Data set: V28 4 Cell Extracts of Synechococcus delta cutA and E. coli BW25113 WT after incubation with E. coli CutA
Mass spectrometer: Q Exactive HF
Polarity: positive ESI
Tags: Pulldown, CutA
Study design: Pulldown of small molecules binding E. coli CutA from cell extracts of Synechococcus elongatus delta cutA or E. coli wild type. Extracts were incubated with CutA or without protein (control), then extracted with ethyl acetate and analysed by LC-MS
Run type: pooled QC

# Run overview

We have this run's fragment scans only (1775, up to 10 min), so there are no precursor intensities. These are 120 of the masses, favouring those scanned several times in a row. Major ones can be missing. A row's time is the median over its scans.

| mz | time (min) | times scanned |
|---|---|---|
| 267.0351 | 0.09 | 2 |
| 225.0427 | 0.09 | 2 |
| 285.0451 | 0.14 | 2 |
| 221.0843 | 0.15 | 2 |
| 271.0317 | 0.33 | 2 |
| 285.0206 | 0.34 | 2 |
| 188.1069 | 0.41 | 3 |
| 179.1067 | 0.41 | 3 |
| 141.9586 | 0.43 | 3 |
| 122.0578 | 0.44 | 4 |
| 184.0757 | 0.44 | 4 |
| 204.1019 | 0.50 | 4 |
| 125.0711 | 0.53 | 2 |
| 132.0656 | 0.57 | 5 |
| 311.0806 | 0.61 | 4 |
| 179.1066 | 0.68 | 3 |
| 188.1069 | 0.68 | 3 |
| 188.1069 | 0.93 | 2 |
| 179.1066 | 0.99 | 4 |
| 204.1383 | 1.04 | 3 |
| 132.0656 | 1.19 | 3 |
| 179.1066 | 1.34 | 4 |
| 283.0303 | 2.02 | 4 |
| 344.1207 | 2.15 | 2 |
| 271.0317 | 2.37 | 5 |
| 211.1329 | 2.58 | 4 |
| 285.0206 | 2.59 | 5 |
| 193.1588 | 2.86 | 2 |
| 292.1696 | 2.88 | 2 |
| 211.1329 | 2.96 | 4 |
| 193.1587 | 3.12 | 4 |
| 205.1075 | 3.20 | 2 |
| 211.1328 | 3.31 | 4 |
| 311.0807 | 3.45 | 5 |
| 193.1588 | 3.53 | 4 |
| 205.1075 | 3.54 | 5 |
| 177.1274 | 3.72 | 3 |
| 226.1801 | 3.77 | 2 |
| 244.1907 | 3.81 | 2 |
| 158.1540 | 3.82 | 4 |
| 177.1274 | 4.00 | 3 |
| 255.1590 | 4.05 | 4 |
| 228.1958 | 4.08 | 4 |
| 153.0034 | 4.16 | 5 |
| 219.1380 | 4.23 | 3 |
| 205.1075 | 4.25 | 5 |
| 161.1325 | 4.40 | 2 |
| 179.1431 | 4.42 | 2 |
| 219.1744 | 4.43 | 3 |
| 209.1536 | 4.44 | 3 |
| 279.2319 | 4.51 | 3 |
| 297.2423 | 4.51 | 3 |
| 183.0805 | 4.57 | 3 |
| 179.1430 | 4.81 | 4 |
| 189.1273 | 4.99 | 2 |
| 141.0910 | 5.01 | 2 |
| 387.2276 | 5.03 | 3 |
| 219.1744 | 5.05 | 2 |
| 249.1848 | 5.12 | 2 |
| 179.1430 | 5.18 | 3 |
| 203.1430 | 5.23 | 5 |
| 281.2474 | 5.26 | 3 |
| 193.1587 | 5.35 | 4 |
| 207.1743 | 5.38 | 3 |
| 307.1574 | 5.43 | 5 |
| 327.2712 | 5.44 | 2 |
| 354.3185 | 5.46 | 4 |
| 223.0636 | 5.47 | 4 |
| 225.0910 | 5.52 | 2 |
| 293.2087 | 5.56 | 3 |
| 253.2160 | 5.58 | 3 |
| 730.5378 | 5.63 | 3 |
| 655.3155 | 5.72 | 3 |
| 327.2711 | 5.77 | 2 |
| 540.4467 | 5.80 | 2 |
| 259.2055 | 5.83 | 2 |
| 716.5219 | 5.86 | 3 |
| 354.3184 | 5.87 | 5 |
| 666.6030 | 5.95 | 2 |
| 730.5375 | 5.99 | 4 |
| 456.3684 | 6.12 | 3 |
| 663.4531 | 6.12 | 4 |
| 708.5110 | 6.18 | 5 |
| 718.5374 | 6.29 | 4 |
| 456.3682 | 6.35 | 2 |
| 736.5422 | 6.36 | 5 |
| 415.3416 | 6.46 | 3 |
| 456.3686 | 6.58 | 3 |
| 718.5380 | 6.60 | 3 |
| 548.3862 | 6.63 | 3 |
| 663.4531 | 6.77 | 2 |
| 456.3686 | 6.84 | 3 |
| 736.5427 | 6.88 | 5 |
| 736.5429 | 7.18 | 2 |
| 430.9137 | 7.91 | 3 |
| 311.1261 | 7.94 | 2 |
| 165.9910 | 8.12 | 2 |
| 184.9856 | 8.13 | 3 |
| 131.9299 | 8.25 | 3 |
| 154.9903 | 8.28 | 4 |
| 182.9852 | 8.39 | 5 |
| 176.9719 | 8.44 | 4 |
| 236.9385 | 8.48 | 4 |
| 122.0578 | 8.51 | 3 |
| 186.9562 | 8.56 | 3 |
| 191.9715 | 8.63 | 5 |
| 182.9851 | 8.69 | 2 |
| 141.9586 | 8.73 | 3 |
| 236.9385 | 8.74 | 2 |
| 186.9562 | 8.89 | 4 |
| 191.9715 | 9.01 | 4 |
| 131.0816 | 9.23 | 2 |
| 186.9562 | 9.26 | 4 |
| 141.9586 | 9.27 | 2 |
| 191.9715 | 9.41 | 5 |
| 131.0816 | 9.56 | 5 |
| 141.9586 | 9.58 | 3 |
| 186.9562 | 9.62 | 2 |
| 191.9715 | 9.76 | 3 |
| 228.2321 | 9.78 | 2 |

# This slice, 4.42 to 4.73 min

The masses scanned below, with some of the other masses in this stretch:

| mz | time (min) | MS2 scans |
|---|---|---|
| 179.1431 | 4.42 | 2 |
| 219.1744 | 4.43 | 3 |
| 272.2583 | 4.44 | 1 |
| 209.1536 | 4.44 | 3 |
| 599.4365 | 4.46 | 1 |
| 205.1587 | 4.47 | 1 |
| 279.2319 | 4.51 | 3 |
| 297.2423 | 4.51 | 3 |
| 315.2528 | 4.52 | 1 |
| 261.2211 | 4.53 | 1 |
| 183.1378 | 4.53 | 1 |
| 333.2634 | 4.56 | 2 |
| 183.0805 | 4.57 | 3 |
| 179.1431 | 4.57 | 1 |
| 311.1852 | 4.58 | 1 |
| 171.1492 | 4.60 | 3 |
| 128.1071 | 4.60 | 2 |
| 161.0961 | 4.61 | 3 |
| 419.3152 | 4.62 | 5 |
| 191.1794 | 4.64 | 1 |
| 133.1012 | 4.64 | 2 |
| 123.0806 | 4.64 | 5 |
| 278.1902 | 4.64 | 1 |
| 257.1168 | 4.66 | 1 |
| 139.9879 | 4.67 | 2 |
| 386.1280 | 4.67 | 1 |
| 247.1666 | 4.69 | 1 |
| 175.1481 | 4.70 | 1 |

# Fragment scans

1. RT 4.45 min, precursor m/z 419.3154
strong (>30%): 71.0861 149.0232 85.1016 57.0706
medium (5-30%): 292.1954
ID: C26H43O4+; most likely C26H42O4 as [M+H]+. No structure assigned. Estimated probability 0.98. Class: Benzene and substituted derivatives.
Assigned peaks: m/z 149.0232 C8H5O3+ | m/z 85.1016 C6H13+ | m/z 71.0861 C5H11+ | m/z 57.0706 C4H9+

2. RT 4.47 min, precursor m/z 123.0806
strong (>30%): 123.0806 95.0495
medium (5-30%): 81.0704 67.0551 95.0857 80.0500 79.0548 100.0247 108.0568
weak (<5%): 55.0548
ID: C8H11O+; most likely C8H10O as [M+H]+. No structure assigned. Estimated probability 0.91.
Possible structures for C8H10O [M+H]+ (probability): 4-Ethylphenol, CCc1ccc(O)cc1 17% | 2-Ethylphenol, CCc1ccccc1O 5% | 3-Ethylphenol, CCc1cccc(O)c1 5% | not listed 73%
Assigned peaks: m/z 123.0806 C8H11O+ precursor | m/z 108.0568 C7H8O+• | m/z 95.0857 C7H11+ loss of CO | m/z 95.0495 C6H7O+ loss of C2H4 | m/z 81.0704 C6H9+ loss of C2H2O | m/z 79.0548 C6H7+ loss of C2H4O | m/z 67.0551 C5H7+ loss of C3H4O | m/z 55.0548 C4H7+ loss of C4H4O

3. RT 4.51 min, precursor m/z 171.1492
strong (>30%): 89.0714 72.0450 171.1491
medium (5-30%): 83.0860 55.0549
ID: C9H19N2O+; most likely C9H18N2O as [M+H]+. No structure assigned. Estimated probability 0.91.
Possible structures for C9H18N2O [M+H]+ (probability): 3-Cyclohexyl-1,1-dimethylurea, CN(C)C(=O)NC1CCCCC1 28% | not listed 72%
Assigned peaks: m/z 171.1491 C9H19N2O+ precursor | m/z 89.0714 C3H9N2O+ loss of C6H10 | m/z 83.0860 C6H11+ loss of C3H8N2O | m/z 72.0450 C3H6NO+ loss of C6H13N | m/z 55.0549 C4H7+ loss of C5H12N2O

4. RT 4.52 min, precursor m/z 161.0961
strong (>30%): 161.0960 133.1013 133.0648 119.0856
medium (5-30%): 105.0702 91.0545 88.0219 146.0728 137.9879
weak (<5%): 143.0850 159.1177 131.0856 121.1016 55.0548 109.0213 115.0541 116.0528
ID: Composition C11H13O+; not identified further. Estimated probability 1.00.
Assigned peaks: m/z 161.0960 C11H13O+ precursor | m/z 143.0850 C11H11+ loss of H2O | m/z 133.1013 C10H13+ loss of CO | m/z 133.0648 C9H9O+ loss of C2H4 | m/z 131.0856 C10H11+ loss of CH2O | m/z 119.0856 C9H11+ loss of C2H2O | m/z 115.0541 C9H7+ loss of C2H6O | m/z 105.0702 C8H9+ loss of C3H4O | m/z 91.0545 C7H7+ loss of C4H6O | m/z 55.0548 C4H7+ loss of C7H6O

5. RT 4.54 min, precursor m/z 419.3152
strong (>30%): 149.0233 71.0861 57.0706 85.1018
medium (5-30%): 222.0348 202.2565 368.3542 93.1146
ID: C26H43O4+; most likely C26H42O4 as [M+H]+. No structure assigned. Estimated probability 0.97.
Assigned peaks: m/z 149.0233 C8H5O3+ | m/z 85.1018 C6H13+ | m/z 71.0861 C5H11+ | m/z 57.0706 C4H9+

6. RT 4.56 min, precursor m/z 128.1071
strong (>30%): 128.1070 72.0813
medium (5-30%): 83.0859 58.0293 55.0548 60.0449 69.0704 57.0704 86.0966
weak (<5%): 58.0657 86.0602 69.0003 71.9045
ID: Composition C7H14NO+; not identified further. Estimated probability 0.97.
Assigned peaks: m/z 128.1070 C7H14NO+ precursor | m/z 86.0966 C5H12N+ loss of C2H2O | m/z 86.0602 C4H8NO+ loss of C3H6 | m/z 83.0859 C6H11+ loss of CH3NO | m/z 72.0813 C4H10N+ loss of C3H4O | m/z 69.0704 C5H9+ loss of C2H5NO | m/z 60.0449 C2H6NO+ loss of C5H8 | m/z 58.0657 C3H8N+ loss of C4H6O | m/z 58.0293 C2H4NO+ loss of C5H10 | m/z 57.0704 C4H9+ loss of C3H5NO | m/z 55.0548 C4H7+ loss of C3H7NO

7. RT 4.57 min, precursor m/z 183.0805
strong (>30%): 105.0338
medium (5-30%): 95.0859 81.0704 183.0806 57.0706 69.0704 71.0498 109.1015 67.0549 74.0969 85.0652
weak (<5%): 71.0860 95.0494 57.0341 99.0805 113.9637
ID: Tentatively Benzophenone, O=C(c1ccccc1)c1ccccc1 (C13H10O, [M+H]+). Estimated probability 0.69. Class: Benzene and substituted derivatives.
Possible structures for C13H10O [M+H]+ (probability): Benzophenone, O=C(c1ccccc1)c1ccccc1 69% | C=C1C=CC=C1C(=O)c1ccccc1 (in silico) 4% | not listed 27%
Assigned peaks: m/z 183.0806 C13H11O+ precursor | m/z 105.0338 C7H5O+ loss of C6H6 | m/z 95.0494 C6H7O+ loss of C7H4 | m/z 67.0549 C5H7+ loss of C8H4O | m/z 57.0341 C3H5O+ loss of C10H6

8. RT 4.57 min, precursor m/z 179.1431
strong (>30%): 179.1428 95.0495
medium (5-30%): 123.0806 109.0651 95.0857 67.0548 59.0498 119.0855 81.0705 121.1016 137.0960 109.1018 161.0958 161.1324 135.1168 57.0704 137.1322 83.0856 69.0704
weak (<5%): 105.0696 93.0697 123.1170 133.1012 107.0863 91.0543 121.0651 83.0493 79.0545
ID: Composition C12H19O+; not identified further. Estimated probability 1.00.
Assigned peaks: m/z 179.1428 C12H19O+ precursor | m/z 161.1324 C12H17+ loss of H2O | m/z 137.1322 C10H17+ loss of C2H2O | m/z 137.0960 C9H13O+ loss of C3H6 | m/z 135.1168 C10H15+ loss of C2H4O | m/z 133.1012 C10H13+ loss of C2H6O | m/z 123.1170 C9H15+ loss of C3H4O | m/z 123.0806 C8H11O+ loss of C4H8 | m/z 121.1016 C9H13+ loss of C3H6O | m/z 121.0651 C8H9O+ loss of C4H10 | m/z 119.0855 C9H11+ loss of C3H8O | m/z 109.1018 C8H13+ loss of C4H6O | m/z 109.0651 C7H9O+ loss of C5H10 | m/z 107.0863 C8H11+ loss of C4H8O | m/z 105.0696 C8H9+ loss of C4H10O | m/z 95.0857 C7H11+ loss of C5H8O | m/z 95.0495 C6H7O+ loss of C6H12 | m/z 93.0697 C7H9+ loss of C5H10O | m/z 91.0543 C7H7+ loss of C5H12O | m/z 83.0856 C6H11+ loss of C6H8O | m/z 83.0493 C5H7O+ loss of C7H12 | m/z 81.0705 C6H9+ loss of C6H10O | m/z 79.0545 C6H7+ loss of C6H12O | m/z 69.0704 C5H9+ loss of C7H10O | m/z 67.0548 C5H7+ loss of C7H12O | m/z 59.0498 C3H7O+ loss of C9H12 | m/z 57.0704 C4H9+ loss of C8H10O

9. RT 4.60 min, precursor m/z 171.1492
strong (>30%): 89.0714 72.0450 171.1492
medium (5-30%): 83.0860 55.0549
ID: C9H19N2O+; most likely C9H18N2O as [M+H]+. No structure assigned. Estimated probability 0.91.
Possible structures for C9H18N2O [M+H]+ (probability): 3-Cyclohexyl-1,1-dimethylurea, CN(C)C(=O)NC1CCCCC1 28% | not listed 72%
Assigned peaks: m/z 171.1492 C9H19N2O+ precursor | m/z 89.0714 C3H9N2O+ loss of C6H10 | m/z 83.0860 C6H11+ loss of C3H8N2O | m/z 72.0450 C3H6NO+ loss of C6H13N | m/z 55.0549 C4H7+ loss of C5H12N2O

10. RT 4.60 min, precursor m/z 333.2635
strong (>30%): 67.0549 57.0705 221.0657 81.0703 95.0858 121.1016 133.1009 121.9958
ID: C18H37O5+; most likely C18H36O5 as [M+H]+. No structure assigned. Estimated probability 0.93.
Assigned peaks: m/z 133.1009 C10H13+ | m/z 121.1016 C9H13+ | m/z 95.0858 C7H11+ | m/z 81.0703 C6H9+ | m/z 67.0549 C5H7+ | m/z 57.0705 C4H9+

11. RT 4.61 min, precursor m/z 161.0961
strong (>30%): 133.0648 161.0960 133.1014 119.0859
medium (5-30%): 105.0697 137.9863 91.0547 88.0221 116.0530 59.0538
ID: Composition C11H13O+; not identified further. Estimated probability 1.00.
Assigned peaks: m/z 161.0960 C11H13O+ precursor | m/z 133.1014 C10H13+ loss of CO | m/z 133.0648 C9H9O+ loss of C2H4 | m/z 119.0859 C9H11+ loss of C2H2O | m/z 105.0697 C8H9+ loss of C3H4O | m/z 91.0547 C7H7+ loss of C4H6O

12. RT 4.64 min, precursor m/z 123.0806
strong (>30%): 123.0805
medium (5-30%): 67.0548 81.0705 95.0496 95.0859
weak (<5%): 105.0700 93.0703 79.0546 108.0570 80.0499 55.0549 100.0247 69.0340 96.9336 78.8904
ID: Composition C8H11O+; not identified further. Estimated probability 1.00.
Assigned peaks: m/z 123.0805 C8H11O+ precursor | m/z 108.0570 C7H8O+• | m/z 105.0700 C8H9+ loss of H2O | m/z 95.0859 C7H11+ loss of CO | m/z 95.0496 C6H7O+ loss of C2H4 | m/z 93.0703 C7H9+ loss of CH2O | m/z 81.0705 C6H9+ loss of C2H2O | m/z 79.0546 C6H7+ loss of C2H4O | m/z 69.0340 C4H5O+ loss of C4H6 | m/z 67.0548 C5H7+ loss of C3H4O | m/z 55.0549 C4H7+ loss of C4H4O

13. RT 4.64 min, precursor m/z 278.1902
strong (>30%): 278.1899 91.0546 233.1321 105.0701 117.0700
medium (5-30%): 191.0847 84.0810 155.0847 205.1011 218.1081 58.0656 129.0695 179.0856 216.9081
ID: Composition C20H24N+; not identified further. Estimated probability 1.00.
Assigned peaks: m/z 278.1899 C20H24N+ precursor | m/z 233.1321 C18H17+ loss of C2H7N | m/z 205.1011 C16H13+ loss of C4H11N | m/z 179.0856 C14H11+ loss of C6H13N | m/z 129.0695 C10H9+ loss of C10H15N | m/z 117.0700 C9H9+ loss of C11H15N | m/z 105.0701 C8H9+ loss of C12H15N | m/z 91.0546 C7H7+ loss of C13H17N | m/z 84.0810 C5H10N+ loss of C15H14 | m/z 58.0656 C3H8N+

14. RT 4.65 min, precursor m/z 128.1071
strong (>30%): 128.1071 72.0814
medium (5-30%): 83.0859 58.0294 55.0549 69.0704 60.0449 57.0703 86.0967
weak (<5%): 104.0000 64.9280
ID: Composition C7H14NO+; not identified further. Estimated probability 0.97.
Assigned peaks: m/z 128.1071 C7H14NO+ precursor | m/z 86.0967 C5H12N+ loss of C2H2O | m/z 83.0859 C6H11+ loss of CH3NO | m/z 72.0814 C4H10N+ loss of C3H4O | m/z 69.0704 C5H9+ loss of C2H5NO | m/z 60.0449 C2H6NO+ loss of C5H8 | m/z 58.0294 C2H4NO+ loss of C5H10 | m/z 57.0703 C4H9+ loss of C3H5NO | m/z 55.0549 C4H7+ loss of C3H7NO

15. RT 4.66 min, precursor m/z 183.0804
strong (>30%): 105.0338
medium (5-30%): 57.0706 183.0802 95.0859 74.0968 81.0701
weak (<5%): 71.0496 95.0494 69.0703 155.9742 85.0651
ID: Best structure, with high confidence: Benzophenone, O=C(c1ccccc1)c1ccccc1 (C13H10O, [M+H]+). Estimated probability 0.92.
Possible structures for C13H10O [M+H]+ (probability): Benzophenone, O=C(c1ccccc1)c1ccccc1 92% | not listed 8%
Assigned peaks: m/z 183.0802 C13H11O+ precursor | m/z 105.0338 C7H5O+ benzoyl | m/z 95.0494 C6H7O+ loss of C7H4

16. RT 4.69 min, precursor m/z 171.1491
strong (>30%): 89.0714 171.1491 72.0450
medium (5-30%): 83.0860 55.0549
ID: C9H19N2O+; most likely C9H18N2O as [M+H]+. No structure assigned. Estimated probability 0.91.
Possible structures for C9H18N2O [M+H]+ (probability): 3-Cyclohexyl-1,1-dimethylurea, CN(C)C(=O)NC1CCCCC1 28% | not listed 72%
Assigned peaks: m/z 171.1491 C9H19N2O+ precursor | m/z 89.0714 C3H9N2O+ loss of C6H10 | m/z 83.0860 C6H11+ loss of C3H8N2O | m/z 72.0450 C3H6NO+ loss of C6H13N | m/z 55.0549 C4H7+ loss of C5H12N2O

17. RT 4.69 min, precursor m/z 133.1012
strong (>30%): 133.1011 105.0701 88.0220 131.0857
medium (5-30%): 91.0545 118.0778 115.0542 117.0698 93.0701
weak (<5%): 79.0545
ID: Composition C10H13+; not identified further.

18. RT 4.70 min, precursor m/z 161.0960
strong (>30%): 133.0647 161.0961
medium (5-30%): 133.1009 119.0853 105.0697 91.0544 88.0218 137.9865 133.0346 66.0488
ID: Composition C11H13O+; not identified further. Estimated probability 1.00.
Possible structures for C11H14O2 [M+H-H2O]+ (probability): 3-(4-ethylphenyl)propanoic Acid, CCc1ccc(CCC(=O)O)cc1 7% | Ethyl 3-phenylpropionate, CCOC(=O)CCc1ccccc1 6% | not listed 87%
Assigned peaks: m/z 161.0961 C11H13O+ precursor | m/z 133.1009 C10H13+ loss of CO | m/z 133.0647 C9H9O+ loss of C2H4 | m/z 119.0853 C9H11+ loss of C2H2O | m/z 105.0697 C8H9+ loss of C3H4O | m/z 91.0544 C7H7+ loss of C4H6O

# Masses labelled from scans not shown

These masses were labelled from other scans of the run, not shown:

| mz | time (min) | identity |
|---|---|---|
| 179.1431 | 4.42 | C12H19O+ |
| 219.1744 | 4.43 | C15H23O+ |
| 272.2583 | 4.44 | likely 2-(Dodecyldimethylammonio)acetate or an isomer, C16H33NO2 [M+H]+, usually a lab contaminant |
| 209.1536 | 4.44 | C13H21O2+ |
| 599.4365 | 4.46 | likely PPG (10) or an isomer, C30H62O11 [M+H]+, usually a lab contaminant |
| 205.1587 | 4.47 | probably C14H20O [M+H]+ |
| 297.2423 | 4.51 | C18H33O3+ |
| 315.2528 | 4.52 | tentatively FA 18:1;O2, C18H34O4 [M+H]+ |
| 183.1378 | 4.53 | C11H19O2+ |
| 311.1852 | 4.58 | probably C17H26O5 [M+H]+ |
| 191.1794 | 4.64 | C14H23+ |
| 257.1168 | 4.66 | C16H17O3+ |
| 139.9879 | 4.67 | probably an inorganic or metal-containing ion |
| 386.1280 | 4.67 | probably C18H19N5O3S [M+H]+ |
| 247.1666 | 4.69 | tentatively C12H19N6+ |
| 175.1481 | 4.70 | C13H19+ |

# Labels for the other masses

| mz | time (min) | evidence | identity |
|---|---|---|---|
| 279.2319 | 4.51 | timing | probably [M+H-2H2O]+ of the molecule that gives 315.2528 (tentatively FA 18:1;O2) |
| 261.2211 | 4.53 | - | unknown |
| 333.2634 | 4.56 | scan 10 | probably C18H36O5 [M+H]+ |
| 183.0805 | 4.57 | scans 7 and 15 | Benzophenone, C13H10O [M+H]+, usually a lab contaminant |
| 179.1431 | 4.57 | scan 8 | C12H19O+ |
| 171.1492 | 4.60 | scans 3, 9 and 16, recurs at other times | probably C9H18N2O [M+H]+ (perhaps background, or a peak's tail) |
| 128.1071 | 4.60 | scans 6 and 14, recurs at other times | C7H14NO+ (perhaps background, or a peak's tail) |
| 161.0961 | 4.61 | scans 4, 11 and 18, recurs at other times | C11H13O+ (perhaps background, or a peak's tail) |
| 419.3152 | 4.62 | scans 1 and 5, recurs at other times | probably C26H42O4 [M+H]+ (perhaps background, or a peak's tail) |
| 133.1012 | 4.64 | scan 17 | probably C10H13+ |
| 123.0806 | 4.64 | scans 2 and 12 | probably C8H10O [M+H]+ |
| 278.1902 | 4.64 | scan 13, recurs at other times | C20H24N+ (perhaps background, or a peak's tail) |

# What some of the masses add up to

- At 4.52 min, 2 masses probably come from one molecule, tentatively FA 18:1;O2 (C18H34O4): 315.2528 [M+H]+ and 279.2319 [M+H-2H2O]+.